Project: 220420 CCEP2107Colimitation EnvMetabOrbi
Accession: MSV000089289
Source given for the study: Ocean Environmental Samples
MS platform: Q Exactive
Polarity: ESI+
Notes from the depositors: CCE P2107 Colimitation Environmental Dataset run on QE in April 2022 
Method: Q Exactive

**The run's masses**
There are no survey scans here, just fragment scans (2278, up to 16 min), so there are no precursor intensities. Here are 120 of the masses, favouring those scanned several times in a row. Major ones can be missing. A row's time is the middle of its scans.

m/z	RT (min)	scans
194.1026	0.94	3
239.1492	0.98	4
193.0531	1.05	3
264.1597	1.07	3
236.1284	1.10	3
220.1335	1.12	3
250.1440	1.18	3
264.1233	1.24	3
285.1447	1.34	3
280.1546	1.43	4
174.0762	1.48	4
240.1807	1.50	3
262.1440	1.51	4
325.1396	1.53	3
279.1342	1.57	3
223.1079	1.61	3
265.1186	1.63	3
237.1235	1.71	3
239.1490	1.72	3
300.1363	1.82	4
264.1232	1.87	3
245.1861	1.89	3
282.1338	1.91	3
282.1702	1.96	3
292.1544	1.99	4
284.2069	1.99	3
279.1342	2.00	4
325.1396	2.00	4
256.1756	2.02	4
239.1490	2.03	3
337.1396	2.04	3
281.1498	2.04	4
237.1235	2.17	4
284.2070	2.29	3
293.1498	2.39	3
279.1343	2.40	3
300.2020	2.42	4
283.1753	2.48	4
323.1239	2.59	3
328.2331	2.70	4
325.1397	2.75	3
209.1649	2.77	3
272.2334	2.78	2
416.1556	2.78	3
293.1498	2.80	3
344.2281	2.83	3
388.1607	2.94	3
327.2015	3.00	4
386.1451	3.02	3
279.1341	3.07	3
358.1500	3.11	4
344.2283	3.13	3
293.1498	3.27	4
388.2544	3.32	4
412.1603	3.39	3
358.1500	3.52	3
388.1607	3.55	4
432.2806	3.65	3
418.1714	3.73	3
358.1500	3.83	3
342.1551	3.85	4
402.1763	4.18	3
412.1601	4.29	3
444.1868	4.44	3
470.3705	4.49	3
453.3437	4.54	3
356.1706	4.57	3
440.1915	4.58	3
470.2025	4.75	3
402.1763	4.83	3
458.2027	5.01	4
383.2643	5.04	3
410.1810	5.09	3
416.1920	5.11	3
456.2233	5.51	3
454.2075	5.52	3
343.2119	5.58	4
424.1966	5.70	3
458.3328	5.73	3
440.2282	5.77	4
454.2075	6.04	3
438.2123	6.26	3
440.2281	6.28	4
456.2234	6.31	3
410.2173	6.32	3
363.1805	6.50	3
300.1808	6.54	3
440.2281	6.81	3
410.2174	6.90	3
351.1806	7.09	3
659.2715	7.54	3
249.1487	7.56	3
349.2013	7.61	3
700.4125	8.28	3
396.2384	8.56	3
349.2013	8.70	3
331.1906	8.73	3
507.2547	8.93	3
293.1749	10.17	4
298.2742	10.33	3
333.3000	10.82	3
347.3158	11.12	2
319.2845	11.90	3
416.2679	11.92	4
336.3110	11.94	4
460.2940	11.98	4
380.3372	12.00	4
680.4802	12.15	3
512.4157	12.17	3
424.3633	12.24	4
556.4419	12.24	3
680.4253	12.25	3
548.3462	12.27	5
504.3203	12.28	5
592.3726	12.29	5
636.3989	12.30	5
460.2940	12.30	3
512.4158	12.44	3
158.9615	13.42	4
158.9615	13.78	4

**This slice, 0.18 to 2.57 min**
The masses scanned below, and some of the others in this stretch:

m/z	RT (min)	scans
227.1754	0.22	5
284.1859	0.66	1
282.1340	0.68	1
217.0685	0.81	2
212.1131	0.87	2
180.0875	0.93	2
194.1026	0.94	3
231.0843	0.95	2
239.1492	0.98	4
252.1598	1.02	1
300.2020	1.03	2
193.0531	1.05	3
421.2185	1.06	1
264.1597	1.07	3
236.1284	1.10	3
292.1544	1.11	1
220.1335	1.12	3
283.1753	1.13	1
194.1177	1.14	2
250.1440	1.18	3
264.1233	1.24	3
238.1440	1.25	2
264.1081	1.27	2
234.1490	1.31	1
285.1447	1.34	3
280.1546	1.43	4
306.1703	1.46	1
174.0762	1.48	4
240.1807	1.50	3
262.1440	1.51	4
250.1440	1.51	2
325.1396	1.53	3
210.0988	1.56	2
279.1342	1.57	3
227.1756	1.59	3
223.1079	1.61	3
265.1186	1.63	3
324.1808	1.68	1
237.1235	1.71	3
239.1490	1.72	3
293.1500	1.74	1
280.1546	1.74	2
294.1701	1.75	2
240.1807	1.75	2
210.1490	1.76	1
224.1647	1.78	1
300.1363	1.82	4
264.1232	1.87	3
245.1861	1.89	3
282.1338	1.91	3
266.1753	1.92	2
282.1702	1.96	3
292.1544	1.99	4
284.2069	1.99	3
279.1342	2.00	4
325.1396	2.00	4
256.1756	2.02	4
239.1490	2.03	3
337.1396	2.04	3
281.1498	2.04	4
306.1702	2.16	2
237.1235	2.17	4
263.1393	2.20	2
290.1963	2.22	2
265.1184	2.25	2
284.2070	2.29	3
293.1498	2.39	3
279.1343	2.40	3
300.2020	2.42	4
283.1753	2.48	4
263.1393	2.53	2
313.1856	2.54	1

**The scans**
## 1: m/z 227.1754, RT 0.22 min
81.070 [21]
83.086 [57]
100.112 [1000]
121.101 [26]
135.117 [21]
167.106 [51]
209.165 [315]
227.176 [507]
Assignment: Assigned product ions: 209.165 C12H21N2O+, 100.112 C6H14N+, 83.086 C6H11+. The ion is C12H23N2O2+.

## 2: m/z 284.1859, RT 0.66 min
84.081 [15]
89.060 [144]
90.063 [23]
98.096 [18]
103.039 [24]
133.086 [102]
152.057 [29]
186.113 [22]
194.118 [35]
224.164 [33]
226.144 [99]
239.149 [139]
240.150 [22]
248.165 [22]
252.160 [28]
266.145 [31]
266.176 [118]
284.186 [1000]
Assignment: The ion is C15H26NO4+.

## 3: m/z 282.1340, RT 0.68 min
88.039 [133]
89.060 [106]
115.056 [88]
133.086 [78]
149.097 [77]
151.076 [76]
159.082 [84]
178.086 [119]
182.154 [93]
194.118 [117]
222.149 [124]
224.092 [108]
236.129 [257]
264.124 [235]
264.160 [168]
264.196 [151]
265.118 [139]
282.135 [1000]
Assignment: The ion is C14H20NO5+.

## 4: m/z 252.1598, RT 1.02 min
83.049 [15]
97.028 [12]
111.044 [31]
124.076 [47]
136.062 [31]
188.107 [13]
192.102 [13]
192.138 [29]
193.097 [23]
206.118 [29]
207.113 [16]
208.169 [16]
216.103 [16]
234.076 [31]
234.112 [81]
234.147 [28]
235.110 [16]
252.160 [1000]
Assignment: Precursor loses C2H6O to 206.118, C2H4O2 to 192.138. Assigned ions: 206.118 C12H16NO2+, 192.138 C12H18NO+, 124.076 C7H10NO+, 111.044 C6H7O2+. Ion formula probably C14H22NO3+.

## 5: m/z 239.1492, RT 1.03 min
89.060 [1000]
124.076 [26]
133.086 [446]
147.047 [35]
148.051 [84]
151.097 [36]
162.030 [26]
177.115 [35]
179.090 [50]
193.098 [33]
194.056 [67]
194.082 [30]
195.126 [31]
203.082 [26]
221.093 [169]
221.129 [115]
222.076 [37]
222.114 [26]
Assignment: Low-mass fragments fit 133.086 C6H13O3+, 89.060 C4H9O2+. Tentative formulas, best first: C10H23O6+, score 0.10. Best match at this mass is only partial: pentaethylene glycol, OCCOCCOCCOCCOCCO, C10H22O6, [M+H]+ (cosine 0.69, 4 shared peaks).

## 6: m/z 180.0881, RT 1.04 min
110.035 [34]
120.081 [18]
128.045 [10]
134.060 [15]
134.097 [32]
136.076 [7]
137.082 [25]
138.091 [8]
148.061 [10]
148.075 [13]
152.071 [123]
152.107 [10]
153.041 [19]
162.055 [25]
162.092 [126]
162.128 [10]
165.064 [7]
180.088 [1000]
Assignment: Precursor loses HNCO to 137.082. Assigned product ions: 148.061 C6H6N5+, 137.082 C6H9N4+, 110.035 C4H4N3O+. Likely formula C7H9N5O ([M+H]+, ion C7H10N5O+).

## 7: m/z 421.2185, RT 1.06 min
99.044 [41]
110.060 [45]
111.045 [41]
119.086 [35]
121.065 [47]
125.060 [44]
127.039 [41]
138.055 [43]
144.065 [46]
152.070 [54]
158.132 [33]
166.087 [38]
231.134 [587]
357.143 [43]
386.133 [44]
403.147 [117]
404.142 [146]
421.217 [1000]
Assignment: Low-mass fragments fit 152.070 C8H10NO2+, 144.065 C6H10NO3+, 138.055 C7H8NO2+, 121.065 C8H9O+, 110.060 C6H8NO+. Tentative formulas, best first: C18H33N2O9+, score 0.47.

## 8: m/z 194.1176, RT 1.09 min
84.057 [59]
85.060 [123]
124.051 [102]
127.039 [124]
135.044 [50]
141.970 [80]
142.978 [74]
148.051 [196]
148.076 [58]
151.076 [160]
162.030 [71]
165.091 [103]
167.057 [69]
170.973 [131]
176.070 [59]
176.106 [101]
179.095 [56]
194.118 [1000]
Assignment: Precursor loses H2O to 176.106, C2H6O to 148.076, C3H9N to 135.044. Low-mass fragments fit 165.091 C10H13O2+, 151.076 C9H11O2+, 124.051 C5H6N3O+.

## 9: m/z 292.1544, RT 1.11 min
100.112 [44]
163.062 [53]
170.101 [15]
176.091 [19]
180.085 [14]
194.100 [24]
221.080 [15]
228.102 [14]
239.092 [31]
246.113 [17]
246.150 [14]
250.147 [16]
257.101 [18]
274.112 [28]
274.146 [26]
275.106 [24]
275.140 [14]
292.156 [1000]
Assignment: Precursor loses CH2O2 to 246.150, C2H6O to 246.113. Likely formula C16H21NO4 ([M+H]+, ion C16H22NO4+).

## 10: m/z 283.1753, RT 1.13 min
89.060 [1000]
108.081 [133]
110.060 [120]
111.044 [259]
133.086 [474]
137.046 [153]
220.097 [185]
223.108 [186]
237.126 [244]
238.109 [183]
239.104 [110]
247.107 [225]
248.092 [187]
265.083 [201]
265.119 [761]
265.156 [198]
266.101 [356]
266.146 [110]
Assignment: Low-mass fragments fit 137.046 C5H5N4O+, 133.086 C6H13O3+, 110.060 C6H8NO+, 108.081 C7H10N+, 89.060 C4H9O2+.

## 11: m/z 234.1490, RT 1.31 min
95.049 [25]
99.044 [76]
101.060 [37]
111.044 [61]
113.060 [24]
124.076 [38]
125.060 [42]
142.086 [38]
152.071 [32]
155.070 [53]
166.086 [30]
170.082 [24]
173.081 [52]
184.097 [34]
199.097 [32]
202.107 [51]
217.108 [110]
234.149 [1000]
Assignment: Precursor loses C5H8 to 166.086. Ion formula probably C14H20NO2+. This scan alone may not settle the call.

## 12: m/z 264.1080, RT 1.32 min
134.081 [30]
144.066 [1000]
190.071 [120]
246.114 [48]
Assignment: Likely formula C10H17NO7 ([M+H]+, ion C10H18NO7+).
Ranked candidates for C10H17NO7 [M+H]+:
- 0.10 CC(O)C(NC(CCCC(=O)O)C(=O)O)C(=O)O
- 0.08 2-acetamido-5-(2,3-dihydroxypropoxy)-5-oxopentanoic acid, CC(=O)NC(CCC(=O)OCC(O)CO)C(=O)O
- 0.82 none of these

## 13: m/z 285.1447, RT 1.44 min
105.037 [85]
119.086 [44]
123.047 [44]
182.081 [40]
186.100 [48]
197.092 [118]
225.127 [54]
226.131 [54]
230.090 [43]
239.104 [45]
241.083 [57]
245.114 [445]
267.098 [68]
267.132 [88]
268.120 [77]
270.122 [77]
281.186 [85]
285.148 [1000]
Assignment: Precursor loses C2H6O to 239.104. Low-mass fragments fit 119.086 C9H11+. Tentative formulas, best first: C13H21N2O5+, score 0.91. Top candidate: [M+H]+ of C13H20N2O5.

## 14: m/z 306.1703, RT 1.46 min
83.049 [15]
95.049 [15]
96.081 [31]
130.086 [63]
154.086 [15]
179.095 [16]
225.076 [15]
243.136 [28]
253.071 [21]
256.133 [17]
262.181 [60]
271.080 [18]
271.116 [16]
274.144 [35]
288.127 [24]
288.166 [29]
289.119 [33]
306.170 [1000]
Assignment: Precursor loses CH4O to 274.144, CO2 to 262.181. Ion formula probably C17H24NO4+.

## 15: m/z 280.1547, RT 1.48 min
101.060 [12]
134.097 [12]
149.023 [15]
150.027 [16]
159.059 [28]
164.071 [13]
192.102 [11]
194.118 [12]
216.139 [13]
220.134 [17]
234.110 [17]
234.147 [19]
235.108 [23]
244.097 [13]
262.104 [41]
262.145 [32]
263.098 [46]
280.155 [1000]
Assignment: Precursor loses H2O to 262.145, C2H4O2 to 220.134, CH2O2 + H2O to 216.139, C6H10O4 to 134.097. Peaks explained: 220.134 C13H18NO2+, 216.139 C14H18NO+, 164.071 C9H10NO2+, 149.023 C8H5O3+. The ion is C15H22NO4+.

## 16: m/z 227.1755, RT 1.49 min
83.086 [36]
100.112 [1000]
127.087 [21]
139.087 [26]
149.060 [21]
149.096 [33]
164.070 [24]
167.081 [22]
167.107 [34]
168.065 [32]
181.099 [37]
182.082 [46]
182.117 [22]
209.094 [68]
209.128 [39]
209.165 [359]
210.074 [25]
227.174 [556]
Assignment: Precursor loses H2O to 209.165. Assigned product ions: 209.165 C12H21N2O+, 100.112 C6H14N+. Likely formula C12H22N2O2 ([M+H]+, ion C12H23N2O2+).

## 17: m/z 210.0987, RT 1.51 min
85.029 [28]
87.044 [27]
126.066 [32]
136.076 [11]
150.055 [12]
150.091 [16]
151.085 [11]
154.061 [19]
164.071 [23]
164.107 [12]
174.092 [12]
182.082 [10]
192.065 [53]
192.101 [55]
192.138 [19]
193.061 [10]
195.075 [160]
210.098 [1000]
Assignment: Likely formula C8H11N5O2 ([M+H]+, ion C8H12N5O2+).
Ranked candidates for C8H11N5O2 [M+H]+:
- 0.07 8-Aminocaffeine, Cn1c(=O)c2c(nc(N)n2C)n(C)c1=O
- 0.05 8-hydroxy-6-imino-1,3,9-trimethylpurin-2-one, Cn1c(=N)c2nc(O)n(C)c2n(C)c1=O
- 0.04 2-amino-6-methoxy-7,9-dimethylpurin-8-one, COc1nc(N)nc2c1n(C)c(=O)n2C
- 0.84 none of these

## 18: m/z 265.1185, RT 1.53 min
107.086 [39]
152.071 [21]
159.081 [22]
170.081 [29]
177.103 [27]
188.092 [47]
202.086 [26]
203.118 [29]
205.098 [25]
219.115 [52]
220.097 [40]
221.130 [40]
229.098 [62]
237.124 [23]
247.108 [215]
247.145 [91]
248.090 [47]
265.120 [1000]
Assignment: Precursor loses H2O to 247.108, 2 H2O to 229.098, CO2 to 221.130, CH3NO to 220.097. Fragments: 247.108 C13H15N2O3+, 229.098 C13H13N2O2+, 220.097 C12H14NO3+, 188.092 C8H14NO4+. Ion formula probably C13H17N2O4+.

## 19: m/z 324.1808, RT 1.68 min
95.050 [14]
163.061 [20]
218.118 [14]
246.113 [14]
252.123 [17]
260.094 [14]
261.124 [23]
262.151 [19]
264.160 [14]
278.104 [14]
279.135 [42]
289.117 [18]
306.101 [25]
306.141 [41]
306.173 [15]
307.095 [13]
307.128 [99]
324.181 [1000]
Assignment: Precursor loses C2H4O2 to 264.160. Ion formula probably C17H26NO5+. This scan alone may not settle the call.

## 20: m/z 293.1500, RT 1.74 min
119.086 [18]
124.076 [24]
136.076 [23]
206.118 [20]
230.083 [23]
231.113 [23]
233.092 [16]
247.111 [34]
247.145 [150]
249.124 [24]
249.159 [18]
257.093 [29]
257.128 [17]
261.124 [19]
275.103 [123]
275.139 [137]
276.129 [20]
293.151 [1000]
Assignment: Precursor loses H2O to 275.139, CH4O to 261.124, CO2 to 249.159, CH2O2 to 247.145. Assigned ions: 275.139 C15H19N2O3+, 249.124 C13H17N2O3+, 247.145 C14H19N2O2+, 231.113 C13H15N2O2+, 136.076 C8H10NO+, 124.076 C7H10NO+. Ion formula probably C15H21N2O4+.

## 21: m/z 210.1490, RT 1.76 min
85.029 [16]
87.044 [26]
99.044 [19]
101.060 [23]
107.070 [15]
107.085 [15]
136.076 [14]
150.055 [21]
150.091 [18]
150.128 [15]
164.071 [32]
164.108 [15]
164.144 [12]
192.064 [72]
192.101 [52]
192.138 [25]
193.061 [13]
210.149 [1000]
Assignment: Precursor loses H2O to 192.138, CH2O2 to 164.144, C2H6O to 164.108, C2H4O2 to 150.128. Likely formula C12H19NO2 ([M+H]+, ion C12H20NO2+).

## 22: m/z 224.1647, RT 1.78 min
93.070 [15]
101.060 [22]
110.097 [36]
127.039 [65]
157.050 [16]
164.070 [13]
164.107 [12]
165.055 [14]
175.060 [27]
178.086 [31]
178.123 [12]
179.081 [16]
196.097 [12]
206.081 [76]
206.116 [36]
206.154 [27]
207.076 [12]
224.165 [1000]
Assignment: Precursor loses H2O to 206.154, C2H6O to 178.123. Ion formula probably C13H22NO2+. Another ion of the same compound would help confirm this.

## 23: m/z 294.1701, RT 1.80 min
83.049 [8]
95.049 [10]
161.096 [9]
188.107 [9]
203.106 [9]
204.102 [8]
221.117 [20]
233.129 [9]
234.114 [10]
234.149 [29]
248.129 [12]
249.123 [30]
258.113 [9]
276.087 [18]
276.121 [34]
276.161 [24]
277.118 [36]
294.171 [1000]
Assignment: Precursor loses C2H6O to 248.129, C2H4O2 to 234.149, C3H9NO2 to 203.106. Ion formula probably C16H24NO4+.

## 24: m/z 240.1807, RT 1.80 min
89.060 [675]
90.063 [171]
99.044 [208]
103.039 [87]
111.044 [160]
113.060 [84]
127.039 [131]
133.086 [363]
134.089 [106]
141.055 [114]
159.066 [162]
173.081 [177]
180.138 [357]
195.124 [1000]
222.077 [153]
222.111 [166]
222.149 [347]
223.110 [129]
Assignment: Precursor loses C2H7N to 195.124. The ion is C10H26NO5+. This scan alone may not settle the call.

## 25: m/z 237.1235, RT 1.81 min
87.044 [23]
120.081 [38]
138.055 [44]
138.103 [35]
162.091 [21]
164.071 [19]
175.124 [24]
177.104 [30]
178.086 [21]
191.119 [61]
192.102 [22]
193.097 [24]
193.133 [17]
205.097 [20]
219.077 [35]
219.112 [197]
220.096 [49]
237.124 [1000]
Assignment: Precursor loses NH3 to 220.096, H2O to 219.112, CH2O2 to 191.119, C2H4O2 to 177.104. Fragments: 220.096 C12H14NO3+, 193.097 C10H13N2O2+, 191.119 C11H15N2O+, 175.124 C11H15N2+, 138.055 C7H8NO2+, 120.081 C8H10N+. The ion is C12H17N2O3+.

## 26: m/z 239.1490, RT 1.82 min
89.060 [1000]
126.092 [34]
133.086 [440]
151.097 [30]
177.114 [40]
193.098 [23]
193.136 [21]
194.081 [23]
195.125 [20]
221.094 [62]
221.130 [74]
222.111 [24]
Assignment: Fragments: 133.086 C6H13O3+, 89.060 C4H9O2+. Likely pentaethylene glycol, OCCOCCOCCOCCOCCO (C10H22O6, [M+H]+).
Ranked candidates for C10H22O6 [M+H]+:
- 0.77 pentaethylene glycol, OCCOCCOCCOCCOCCO
- 0.23 none of these

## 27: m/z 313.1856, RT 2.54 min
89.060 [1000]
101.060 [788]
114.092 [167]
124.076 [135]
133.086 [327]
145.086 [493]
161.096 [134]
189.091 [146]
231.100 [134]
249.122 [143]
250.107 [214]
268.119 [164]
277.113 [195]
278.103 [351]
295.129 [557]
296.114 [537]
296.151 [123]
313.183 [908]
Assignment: Low-mass fragments fit 133.086 C6H13O3+, 124.076 C7H10NO+, 114.092 C6H12NO+, 101.060 C5H9O2+, 89.060 C4H9O2+.

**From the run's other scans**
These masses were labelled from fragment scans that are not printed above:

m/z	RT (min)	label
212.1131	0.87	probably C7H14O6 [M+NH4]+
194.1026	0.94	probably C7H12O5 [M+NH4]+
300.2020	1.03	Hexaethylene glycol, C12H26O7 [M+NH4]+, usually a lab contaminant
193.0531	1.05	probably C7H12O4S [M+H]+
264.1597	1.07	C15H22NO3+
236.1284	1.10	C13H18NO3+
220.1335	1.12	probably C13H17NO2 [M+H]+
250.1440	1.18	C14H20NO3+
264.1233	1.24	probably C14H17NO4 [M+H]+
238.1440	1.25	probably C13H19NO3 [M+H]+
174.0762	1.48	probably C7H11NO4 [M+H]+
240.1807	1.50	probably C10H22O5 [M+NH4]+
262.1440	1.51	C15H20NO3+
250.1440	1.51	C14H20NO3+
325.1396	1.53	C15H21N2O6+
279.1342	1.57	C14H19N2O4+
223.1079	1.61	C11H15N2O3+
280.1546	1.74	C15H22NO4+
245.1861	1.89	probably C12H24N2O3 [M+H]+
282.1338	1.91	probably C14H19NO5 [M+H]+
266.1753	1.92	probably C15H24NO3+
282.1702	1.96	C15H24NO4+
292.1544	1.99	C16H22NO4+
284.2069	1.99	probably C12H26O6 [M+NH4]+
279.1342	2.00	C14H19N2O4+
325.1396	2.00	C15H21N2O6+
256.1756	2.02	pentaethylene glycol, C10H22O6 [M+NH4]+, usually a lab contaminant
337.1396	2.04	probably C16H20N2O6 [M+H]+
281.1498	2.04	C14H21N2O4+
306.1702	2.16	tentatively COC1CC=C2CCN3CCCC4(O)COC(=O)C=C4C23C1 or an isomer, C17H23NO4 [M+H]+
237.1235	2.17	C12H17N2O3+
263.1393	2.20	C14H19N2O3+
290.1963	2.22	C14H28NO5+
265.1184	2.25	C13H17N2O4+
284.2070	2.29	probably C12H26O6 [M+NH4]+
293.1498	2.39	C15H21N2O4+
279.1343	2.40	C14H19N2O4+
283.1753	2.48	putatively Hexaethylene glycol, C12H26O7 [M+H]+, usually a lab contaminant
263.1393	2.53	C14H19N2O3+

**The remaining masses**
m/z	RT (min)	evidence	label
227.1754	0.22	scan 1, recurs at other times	C12H23N2O2+ (perhaps background, or a peak's tail)
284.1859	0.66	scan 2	C15H26NO4+
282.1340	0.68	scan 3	C14H20NO5+
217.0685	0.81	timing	probably [M+Na]+ of the molecule that gives 212.1131 (C7H14O6)
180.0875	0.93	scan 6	probably C7H9N5O [M+H]+
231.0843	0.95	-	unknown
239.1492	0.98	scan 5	unknown
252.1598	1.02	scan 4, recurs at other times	tentatively C14H22NO3+ (perhaps background, or a peak's tail)
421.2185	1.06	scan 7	unknown
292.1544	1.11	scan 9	probably C16H21NO4 [M+H]+
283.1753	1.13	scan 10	unknown
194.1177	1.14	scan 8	unknown
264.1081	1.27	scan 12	probably C10H17NO7 [M+H]+
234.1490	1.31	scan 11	tentatively C14H20NO2+
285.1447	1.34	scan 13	unknown
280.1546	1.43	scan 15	probably C15H22NO4+
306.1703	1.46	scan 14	tentatively C17H24NO4+
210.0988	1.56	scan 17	probably C8H11N5O2 [M+H]+
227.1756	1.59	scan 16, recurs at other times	probably C12H22N2O2 [M+H]+ (perhaps background, or a peak's tail)
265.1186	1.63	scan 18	tentatively C13H17N2O4+
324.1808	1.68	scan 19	tentatively C17H26NO5+
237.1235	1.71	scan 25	C12H17N2O3+
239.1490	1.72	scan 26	likely pentaethylene glycol, C10H22O6 [M+H]+, usually a lab contaminant
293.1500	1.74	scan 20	tentatively C15H21N2O4+
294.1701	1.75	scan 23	tentatively C16H24NO4+
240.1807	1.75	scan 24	probably C10H26NO5+
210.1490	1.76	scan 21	probably C12H19NO2 [M+H]+
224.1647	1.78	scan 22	tentatively C13H22NO2+
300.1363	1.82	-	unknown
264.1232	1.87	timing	probably [M+H-H2O]+ of the molecule that gives 282.1338 (C14H19NO5)
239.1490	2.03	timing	probably [M+H]+ of the molecule that gives 256.1756 (pentaethylene glycol), usually a lab contaminant
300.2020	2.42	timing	probably [M+NH4]+ of the molecule that gives 283.1753 (putatively Hexaethylene glycol), usually a lab contaminant
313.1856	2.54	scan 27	unknown

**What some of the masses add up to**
- At 0.87 min, 2 masses probably come from one molecule, C7H14O6: 212.1131 [M+NH4]+ and 217.0685 [M+Na]+.
- At 1.91 min, 2 masses probably come from one molecule, C14H19NO5: 282.1338 [M+H]+ and 264.1232 [M+H-H2O]+.
- At 2.02 min, 2 masses probably come from one molecule, pentaethylene glycol (C10H22O6), usually a lab contaminant: 256.1756 [M+NH4]+ and 239.1490 [M+H]+.
- At 2.48 min, 2 masses probably come from one molecule, putatively Hexaethylene glycol (C12H26O7), usually a lab contaminant: 283.1753 [M+H]+ and 300.2020 [M+NH4]+.